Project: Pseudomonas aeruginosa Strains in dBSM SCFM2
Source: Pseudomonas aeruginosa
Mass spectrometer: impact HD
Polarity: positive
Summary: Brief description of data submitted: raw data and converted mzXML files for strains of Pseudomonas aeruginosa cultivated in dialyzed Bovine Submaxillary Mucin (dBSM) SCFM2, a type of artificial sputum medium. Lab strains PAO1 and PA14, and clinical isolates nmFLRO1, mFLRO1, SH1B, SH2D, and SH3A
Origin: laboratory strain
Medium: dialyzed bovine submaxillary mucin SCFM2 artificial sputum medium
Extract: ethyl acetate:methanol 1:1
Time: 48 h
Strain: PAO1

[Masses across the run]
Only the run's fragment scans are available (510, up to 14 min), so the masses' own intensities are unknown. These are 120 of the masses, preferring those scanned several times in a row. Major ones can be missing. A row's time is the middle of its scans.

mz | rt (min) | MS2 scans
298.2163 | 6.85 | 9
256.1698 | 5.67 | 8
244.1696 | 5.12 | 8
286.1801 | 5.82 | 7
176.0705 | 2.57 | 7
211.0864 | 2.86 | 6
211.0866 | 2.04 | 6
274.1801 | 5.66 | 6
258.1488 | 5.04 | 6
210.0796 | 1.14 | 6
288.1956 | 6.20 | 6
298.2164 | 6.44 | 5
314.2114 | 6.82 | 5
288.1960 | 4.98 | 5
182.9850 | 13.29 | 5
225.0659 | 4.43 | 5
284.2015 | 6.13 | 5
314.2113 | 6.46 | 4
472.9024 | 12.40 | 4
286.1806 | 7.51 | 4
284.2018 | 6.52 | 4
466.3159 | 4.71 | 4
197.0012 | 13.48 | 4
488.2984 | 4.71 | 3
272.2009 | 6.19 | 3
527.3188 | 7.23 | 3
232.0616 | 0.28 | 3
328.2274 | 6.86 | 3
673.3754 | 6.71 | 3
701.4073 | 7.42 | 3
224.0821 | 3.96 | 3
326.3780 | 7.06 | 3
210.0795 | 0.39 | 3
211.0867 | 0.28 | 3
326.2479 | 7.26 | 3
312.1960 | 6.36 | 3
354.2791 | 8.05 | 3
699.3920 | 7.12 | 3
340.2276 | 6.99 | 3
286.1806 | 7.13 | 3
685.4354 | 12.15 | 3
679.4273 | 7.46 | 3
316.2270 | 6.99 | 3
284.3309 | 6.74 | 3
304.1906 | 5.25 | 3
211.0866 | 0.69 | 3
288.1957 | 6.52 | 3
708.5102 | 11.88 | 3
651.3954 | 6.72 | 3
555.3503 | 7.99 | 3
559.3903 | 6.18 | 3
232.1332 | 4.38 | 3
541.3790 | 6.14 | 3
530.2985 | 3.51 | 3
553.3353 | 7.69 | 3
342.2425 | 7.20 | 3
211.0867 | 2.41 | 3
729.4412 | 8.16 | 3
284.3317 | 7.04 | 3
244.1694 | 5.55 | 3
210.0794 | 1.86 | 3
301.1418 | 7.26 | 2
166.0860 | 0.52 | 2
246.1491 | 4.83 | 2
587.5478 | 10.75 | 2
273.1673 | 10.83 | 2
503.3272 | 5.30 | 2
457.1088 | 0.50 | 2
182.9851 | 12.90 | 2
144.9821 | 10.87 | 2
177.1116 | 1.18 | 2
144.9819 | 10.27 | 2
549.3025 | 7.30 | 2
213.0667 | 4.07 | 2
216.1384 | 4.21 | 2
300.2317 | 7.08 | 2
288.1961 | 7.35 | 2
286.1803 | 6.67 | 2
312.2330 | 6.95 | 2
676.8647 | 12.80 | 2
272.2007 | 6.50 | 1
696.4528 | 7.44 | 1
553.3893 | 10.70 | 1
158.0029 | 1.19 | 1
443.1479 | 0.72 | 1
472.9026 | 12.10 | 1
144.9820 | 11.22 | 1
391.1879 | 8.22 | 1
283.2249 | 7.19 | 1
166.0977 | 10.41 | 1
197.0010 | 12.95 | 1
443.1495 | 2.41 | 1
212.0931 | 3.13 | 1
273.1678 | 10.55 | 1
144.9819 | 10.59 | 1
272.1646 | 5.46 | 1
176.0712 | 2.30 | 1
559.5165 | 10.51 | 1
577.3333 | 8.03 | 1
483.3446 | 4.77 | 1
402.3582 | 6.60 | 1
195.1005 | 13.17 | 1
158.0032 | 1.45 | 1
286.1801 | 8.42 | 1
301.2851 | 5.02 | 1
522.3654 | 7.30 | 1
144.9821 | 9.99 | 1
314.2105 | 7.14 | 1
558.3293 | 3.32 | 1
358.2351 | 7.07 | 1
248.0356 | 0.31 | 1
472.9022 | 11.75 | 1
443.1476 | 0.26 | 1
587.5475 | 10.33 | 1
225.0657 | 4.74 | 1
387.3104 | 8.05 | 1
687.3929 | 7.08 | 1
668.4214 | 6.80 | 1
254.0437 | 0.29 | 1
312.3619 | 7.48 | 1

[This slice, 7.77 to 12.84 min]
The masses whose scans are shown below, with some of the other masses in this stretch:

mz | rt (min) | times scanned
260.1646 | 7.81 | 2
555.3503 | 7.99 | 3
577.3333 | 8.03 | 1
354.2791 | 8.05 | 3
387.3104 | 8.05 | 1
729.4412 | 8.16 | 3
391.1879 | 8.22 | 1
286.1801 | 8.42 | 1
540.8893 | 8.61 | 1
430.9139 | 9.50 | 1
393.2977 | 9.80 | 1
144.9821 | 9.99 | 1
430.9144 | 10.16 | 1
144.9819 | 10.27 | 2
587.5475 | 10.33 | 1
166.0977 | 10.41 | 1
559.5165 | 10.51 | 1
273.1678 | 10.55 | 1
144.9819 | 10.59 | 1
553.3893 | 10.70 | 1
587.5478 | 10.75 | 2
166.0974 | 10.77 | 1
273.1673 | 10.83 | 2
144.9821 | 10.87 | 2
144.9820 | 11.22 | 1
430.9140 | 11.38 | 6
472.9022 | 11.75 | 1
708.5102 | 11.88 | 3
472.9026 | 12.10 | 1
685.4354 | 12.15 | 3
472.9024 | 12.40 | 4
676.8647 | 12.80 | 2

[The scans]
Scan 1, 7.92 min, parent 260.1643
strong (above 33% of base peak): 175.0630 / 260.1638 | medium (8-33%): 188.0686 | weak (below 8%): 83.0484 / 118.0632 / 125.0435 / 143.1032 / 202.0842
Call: Likely 2-heptyl-3-hydroxy-4(1H)-Quinolone, CCCCCCCc1nc2ccccc2c(O)c1O (C16H21NO2, [M+H]+). Likely class: Quinolines and derivatives.
Annotated peaks:
- 83.0484: C5H7O+ loss of C11H15NO
- 175.0630: C10H9NO2+•
- 260.1638: C16H22NO2+ (precursor)
Candidates for C16H21NO2 [M+H]+, with the chance of each:
- 2-heptyl-3-hydroxy-4(1H)-Quinolone, CCCCCCCc1nc2ccccc2c(O)c1O, p=71%
- not listed, p=29%

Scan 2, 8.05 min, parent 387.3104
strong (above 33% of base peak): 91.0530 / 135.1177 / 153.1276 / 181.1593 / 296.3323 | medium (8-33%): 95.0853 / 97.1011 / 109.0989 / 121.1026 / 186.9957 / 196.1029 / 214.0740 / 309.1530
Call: Fragments with one fitting formula: 153.1276 C10H17O+, 97.1011 C7H13+, 95.0853 C7H11+.

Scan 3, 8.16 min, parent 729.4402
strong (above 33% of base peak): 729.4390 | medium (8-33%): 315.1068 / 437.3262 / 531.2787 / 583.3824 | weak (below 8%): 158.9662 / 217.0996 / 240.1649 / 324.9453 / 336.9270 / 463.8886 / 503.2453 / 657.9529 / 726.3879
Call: Ion C36H66NaO13+, likely [M+Na]+ of C36H66O13; structure open. This scan alone may not settle the call.
Annotated peaks:
- 315.1068: C14H19O8+
- 437.3262: C26H45O5+
- 503.2453: C22H40NaO11+
- 729.4390: C36H66NaO13+ (precursor)
Candidates for C36H66O13 [M+Na]+, with the chance of each:
- CCCCCCCCCC(CC(=O)O)OC(=O)CC(CCCCCCCCC)OC1OC(C)C(O)C(O)C1OC1OC(C)C(O)C(O)C1O, p=39%
- not listed, p=61%

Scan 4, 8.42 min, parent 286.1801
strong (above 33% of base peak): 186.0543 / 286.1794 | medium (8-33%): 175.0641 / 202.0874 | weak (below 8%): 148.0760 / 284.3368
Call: Best ion formula, uncertain: C18H24NO2+.

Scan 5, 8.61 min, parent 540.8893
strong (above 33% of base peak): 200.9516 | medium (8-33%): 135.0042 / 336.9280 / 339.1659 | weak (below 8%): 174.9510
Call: Reads as inorganic or metal-containing ion.

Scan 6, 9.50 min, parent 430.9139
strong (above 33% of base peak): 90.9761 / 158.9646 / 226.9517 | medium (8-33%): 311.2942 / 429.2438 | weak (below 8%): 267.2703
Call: Reads as salt cluster ion.

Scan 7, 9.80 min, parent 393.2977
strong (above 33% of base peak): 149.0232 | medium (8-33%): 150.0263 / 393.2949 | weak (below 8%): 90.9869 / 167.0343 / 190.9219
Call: Ion C22H42NaO4+, likely [M+Na]+ of C22H42O4; structure open.

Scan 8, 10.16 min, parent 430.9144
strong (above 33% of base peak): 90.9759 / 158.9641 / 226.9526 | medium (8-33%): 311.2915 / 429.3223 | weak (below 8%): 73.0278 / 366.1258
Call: Reads as salt cluster ion.

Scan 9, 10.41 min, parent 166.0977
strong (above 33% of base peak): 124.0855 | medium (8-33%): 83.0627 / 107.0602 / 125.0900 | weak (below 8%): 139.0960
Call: Composition C8H12N3O+; not identified further. This scan alone may not settle the call.

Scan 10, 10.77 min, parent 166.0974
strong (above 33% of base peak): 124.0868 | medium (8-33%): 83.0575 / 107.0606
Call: Ion C8H12N3O+, likely [M+H]+ of C8H11N3O; structure open.
Annotated peaks:
- 107.0606: C6H7N2+ loss of C2H5NO
- 124.0868: C6H10N3+ loss of C2H2O
Candidates for C8H11N3O [M+H]+, with the chance of each:
- CC(=O)Nc1nc(N)ccc1C (in silico), p=9%
- CC(=O)Nc1ccc(C)c(N)n1 (in silico), p=6%
- CC(=O)Nc1cc(C)cc(N)n1 (in silico), p=6%
- not listed, p=79%

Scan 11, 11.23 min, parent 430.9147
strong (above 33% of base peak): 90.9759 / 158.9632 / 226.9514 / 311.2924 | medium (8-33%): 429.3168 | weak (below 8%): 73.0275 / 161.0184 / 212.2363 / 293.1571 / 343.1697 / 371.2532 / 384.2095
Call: Reads as salt cluster ion.

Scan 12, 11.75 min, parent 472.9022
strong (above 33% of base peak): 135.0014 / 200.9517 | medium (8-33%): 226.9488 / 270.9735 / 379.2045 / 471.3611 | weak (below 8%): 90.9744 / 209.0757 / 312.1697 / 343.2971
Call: Reads as inorganic or metal-containing ion.

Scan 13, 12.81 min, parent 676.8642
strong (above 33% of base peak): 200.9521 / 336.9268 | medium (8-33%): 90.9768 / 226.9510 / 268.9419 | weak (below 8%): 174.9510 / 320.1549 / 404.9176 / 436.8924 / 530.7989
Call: Reads as inorganic or metal-containing ion.

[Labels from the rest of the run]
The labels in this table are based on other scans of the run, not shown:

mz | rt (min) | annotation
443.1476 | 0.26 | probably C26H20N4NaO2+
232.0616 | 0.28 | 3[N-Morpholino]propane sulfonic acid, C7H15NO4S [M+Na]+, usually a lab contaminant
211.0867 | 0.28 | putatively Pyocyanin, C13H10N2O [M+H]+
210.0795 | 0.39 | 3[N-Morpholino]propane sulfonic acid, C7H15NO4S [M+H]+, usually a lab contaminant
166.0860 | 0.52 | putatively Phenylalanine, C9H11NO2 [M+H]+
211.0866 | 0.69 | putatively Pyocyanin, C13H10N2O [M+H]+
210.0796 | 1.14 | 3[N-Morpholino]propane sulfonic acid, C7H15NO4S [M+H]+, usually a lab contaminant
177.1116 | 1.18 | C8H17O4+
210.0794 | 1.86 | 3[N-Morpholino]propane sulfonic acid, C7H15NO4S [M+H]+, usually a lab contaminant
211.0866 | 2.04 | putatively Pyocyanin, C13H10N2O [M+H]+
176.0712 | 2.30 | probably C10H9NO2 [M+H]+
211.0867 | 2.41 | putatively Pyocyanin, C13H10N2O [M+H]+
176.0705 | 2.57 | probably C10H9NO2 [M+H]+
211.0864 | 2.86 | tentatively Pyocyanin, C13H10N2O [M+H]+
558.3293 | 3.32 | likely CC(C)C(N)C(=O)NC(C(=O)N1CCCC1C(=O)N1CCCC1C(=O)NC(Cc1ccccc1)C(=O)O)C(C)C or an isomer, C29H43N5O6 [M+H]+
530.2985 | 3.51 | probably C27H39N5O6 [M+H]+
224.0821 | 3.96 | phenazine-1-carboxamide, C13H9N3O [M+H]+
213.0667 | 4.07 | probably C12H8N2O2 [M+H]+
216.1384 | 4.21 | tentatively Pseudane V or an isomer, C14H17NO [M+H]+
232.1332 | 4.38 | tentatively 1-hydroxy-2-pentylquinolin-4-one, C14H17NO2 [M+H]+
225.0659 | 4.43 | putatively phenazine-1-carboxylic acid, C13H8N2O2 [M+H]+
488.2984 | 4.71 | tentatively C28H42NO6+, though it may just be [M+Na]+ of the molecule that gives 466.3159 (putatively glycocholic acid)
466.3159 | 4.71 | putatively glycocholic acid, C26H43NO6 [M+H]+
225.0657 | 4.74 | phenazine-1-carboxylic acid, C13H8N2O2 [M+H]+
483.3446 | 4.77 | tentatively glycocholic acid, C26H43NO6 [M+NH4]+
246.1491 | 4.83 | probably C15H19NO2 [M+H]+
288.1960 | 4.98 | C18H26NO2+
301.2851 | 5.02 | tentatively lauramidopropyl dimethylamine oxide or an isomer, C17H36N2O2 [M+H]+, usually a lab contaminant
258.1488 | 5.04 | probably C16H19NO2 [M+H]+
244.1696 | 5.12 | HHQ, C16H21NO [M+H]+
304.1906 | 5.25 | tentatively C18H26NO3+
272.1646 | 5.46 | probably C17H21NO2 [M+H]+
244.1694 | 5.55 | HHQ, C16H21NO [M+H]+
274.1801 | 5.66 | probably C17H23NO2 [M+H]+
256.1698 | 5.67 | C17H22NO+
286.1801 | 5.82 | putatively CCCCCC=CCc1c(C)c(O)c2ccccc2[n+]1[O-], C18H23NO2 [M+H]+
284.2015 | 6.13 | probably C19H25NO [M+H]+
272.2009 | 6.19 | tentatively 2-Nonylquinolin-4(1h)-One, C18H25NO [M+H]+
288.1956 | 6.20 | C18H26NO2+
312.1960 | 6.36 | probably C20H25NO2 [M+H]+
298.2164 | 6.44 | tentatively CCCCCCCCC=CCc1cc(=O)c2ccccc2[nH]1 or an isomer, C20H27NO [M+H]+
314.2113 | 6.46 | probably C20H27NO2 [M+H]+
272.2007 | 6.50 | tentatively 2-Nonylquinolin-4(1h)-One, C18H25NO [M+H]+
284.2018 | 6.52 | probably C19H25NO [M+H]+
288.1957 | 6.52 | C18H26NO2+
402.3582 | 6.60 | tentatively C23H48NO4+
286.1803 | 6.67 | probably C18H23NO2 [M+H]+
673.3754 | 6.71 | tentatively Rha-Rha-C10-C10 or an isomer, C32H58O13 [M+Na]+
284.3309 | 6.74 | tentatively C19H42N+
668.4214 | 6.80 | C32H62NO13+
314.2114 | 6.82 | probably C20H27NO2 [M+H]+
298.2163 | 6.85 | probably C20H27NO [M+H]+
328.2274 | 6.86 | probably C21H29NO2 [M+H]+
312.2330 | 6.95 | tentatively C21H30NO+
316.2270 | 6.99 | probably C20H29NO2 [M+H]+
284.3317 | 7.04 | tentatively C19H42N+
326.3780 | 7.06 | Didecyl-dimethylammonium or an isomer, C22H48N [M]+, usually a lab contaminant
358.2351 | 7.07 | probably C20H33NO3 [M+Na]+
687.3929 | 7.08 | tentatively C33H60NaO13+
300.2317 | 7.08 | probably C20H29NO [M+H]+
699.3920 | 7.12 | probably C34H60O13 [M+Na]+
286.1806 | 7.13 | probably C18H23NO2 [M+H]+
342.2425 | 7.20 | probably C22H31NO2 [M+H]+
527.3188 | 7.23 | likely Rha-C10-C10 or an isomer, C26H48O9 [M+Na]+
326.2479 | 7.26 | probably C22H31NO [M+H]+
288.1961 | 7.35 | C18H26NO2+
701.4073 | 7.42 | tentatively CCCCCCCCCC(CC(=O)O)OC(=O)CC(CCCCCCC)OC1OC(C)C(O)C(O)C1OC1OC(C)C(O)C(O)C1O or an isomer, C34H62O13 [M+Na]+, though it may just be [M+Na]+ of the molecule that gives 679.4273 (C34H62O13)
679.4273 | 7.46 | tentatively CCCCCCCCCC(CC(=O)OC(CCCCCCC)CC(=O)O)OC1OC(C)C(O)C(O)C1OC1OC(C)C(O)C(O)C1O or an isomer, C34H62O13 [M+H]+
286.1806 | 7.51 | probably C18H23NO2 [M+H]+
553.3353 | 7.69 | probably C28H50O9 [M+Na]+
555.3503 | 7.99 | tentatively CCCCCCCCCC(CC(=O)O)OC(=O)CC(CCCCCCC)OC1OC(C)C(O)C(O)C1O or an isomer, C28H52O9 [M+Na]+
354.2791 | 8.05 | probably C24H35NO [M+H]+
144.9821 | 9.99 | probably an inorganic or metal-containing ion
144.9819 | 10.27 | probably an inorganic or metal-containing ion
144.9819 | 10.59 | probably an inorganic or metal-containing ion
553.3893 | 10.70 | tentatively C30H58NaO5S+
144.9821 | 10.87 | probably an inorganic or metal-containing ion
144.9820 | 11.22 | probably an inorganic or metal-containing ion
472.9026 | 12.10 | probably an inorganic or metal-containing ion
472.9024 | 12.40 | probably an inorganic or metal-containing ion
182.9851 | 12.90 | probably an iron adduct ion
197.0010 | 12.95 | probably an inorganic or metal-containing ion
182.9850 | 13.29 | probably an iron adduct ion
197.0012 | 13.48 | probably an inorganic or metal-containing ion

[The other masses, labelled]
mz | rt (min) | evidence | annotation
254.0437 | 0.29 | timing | probably [M+2Na-H]+ of the molecule that gives 232.0616 (3[N-Morpholino]propane sulfonic acid), usually a lab contaminant
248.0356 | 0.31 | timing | probably [M+K]+ of the molecule that gives 210.0795 (3[N-Morpholino]propane sulfonic acid), usually a lab contaminant
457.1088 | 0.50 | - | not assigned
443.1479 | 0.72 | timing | probably [2M+Na]+ of the molecule that gives 211.0866 (putatively Pyocyanin)
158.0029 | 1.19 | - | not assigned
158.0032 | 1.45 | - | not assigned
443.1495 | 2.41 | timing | probably [2M+Na]+ of the molecule that gives 211.0867 (putatively Pyocyanin)
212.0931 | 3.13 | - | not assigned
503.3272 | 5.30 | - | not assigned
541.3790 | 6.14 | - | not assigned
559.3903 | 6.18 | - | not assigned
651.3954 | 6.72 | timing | probably [M+H]+ of the molecule that gives 673.3754 (tentatively Rha-Rha-C10-C10 or an isomer)
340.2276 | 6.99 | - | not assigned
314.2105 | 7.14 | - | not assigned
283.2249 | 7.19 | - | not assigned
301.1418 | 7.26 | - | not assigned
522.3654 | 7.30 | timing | probably [M+NH4]+ of the molecule that gives 527.3188 (likely Rha-C10-C10 or an isomer)
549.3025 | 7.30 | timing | probably [M+2Na-H]+ of the molecule that gives 527.3188 (likely Rha-C10-C10 or an isomer)
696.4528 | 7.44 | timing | probably [M+NH4]+ of the molecule that gives 679.4273 (C34H62O13)
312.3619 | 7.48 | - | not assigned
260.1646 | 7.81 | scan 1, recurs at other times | likely 2-heptyl-3-hydroxy-4(1H)-Quinolone, C16H21NO2 [M+H]+ (perhaps background, or a peak's tail)
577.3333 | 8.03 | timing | probably [M+2Na-H]+ of the molecule that gives 555.3503 (C28H52O9)
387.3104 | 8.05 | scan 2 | not assigned
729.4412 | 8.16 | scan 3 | probably C36H66O13 [M+Na]+
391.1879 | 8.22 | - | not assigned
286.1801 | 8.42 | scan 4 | tentatively C18H24NO2+
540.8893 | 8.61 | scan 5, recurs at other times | probably an inorganic or metal-containing ion (perhaps background, or a peak's tail)
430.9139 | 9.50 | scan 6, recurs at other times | probably a salt cluster ion (perhaps background, or a peak's tail)
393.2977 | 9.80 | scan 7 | probably C22H42O4 [M+Na]+
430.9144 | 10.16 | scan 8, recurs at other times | probably a salt cluster ion (perhaps background, or a peak's tail)
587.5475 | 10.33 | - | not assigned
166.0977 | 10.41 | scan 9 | probably C8H12N3O+
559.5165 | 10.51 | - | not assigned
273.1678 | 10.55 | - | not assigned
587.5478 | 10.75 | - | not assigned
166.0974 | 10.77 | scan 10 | probably C8H11N3O [M+H]+
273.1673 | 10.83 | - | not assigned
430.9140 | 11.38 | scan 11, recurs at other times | probably a salt cluster ion (perhaps background, or a peak's tail)
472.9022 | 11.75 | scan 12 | probably an inorganic or metal-containing ion
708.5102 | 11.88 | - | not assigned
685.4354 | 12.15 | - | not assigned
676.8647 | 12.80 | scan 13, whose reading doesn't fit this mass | not assigned
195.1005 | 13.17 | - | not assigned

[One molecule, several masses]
- At 0.28 min, 2 masses probably come from one molecule, 3[N-Morpholino]propane sulfonic acid (C7H15NO4S), usually a lab contaminant: 232.0616 [M+Na]+ and 254.0437 [M+2Na-H]+.
- At 0.39 min, 2 masses probably come from one molecule, 3[N-Morpholino]propane sulfonic acid (C7H15NO4S), usually a lab contaminant: 210.0795 [M+H]+ and 248.0356 [M+K]+.
- At 0.69 min, 2 masses probably come from one molecule, putatively Pyocyanin (C13H10N2O): 211.0866 [M+H]+ and 443.1479 [2M+Na]+.
- At 2.41 min, 2 masses probably come from one molecule, putatively Pyocyanin (C13H10N2O): 211.0867 [M+H]+ and 443.1495 [2M+Na]+.
- At 6.71 min, 2 masses probably come from one molecule, tentatively Rha-Rha-C10-C10 or an isomer (C32H58O13): 673.3754 [M+Na]+ and 651.3954 [M+H]+.
- At 7.23 min, 3 masses probably come from one molecule, likely Rha-C10-C10 or an isomer (C26H48O9): 527.3188 [M+Na]+, 522.3654 [M+NH4]+ and 549.3025 [M+2Na-H]+.
- At 7.46 min, 2 masses probably come from one molecule, tentatively CCCCCCCCCC(CC(=O)OC(CCCCCCC)CC(=O)O)OC1OC(C)C(O)C(O)C1OC1OC(C)C(O)C(O)C1O or an isomer (C34H62O13): 679.4273 [M+H]+ and 696.4528 [M+NH4]+.
- At 7.99 min, 2 masses probably come from one molecule, tentatively CCCCCCCCCC(CC(=O)O)OC(=O)CC(CCCCCCC)OC1OC(C)C(O)C(O)C1O or an isomer (C28H52O9): 555.3503 [M+Na]+ and 577.3333 [M+2Na-H]+.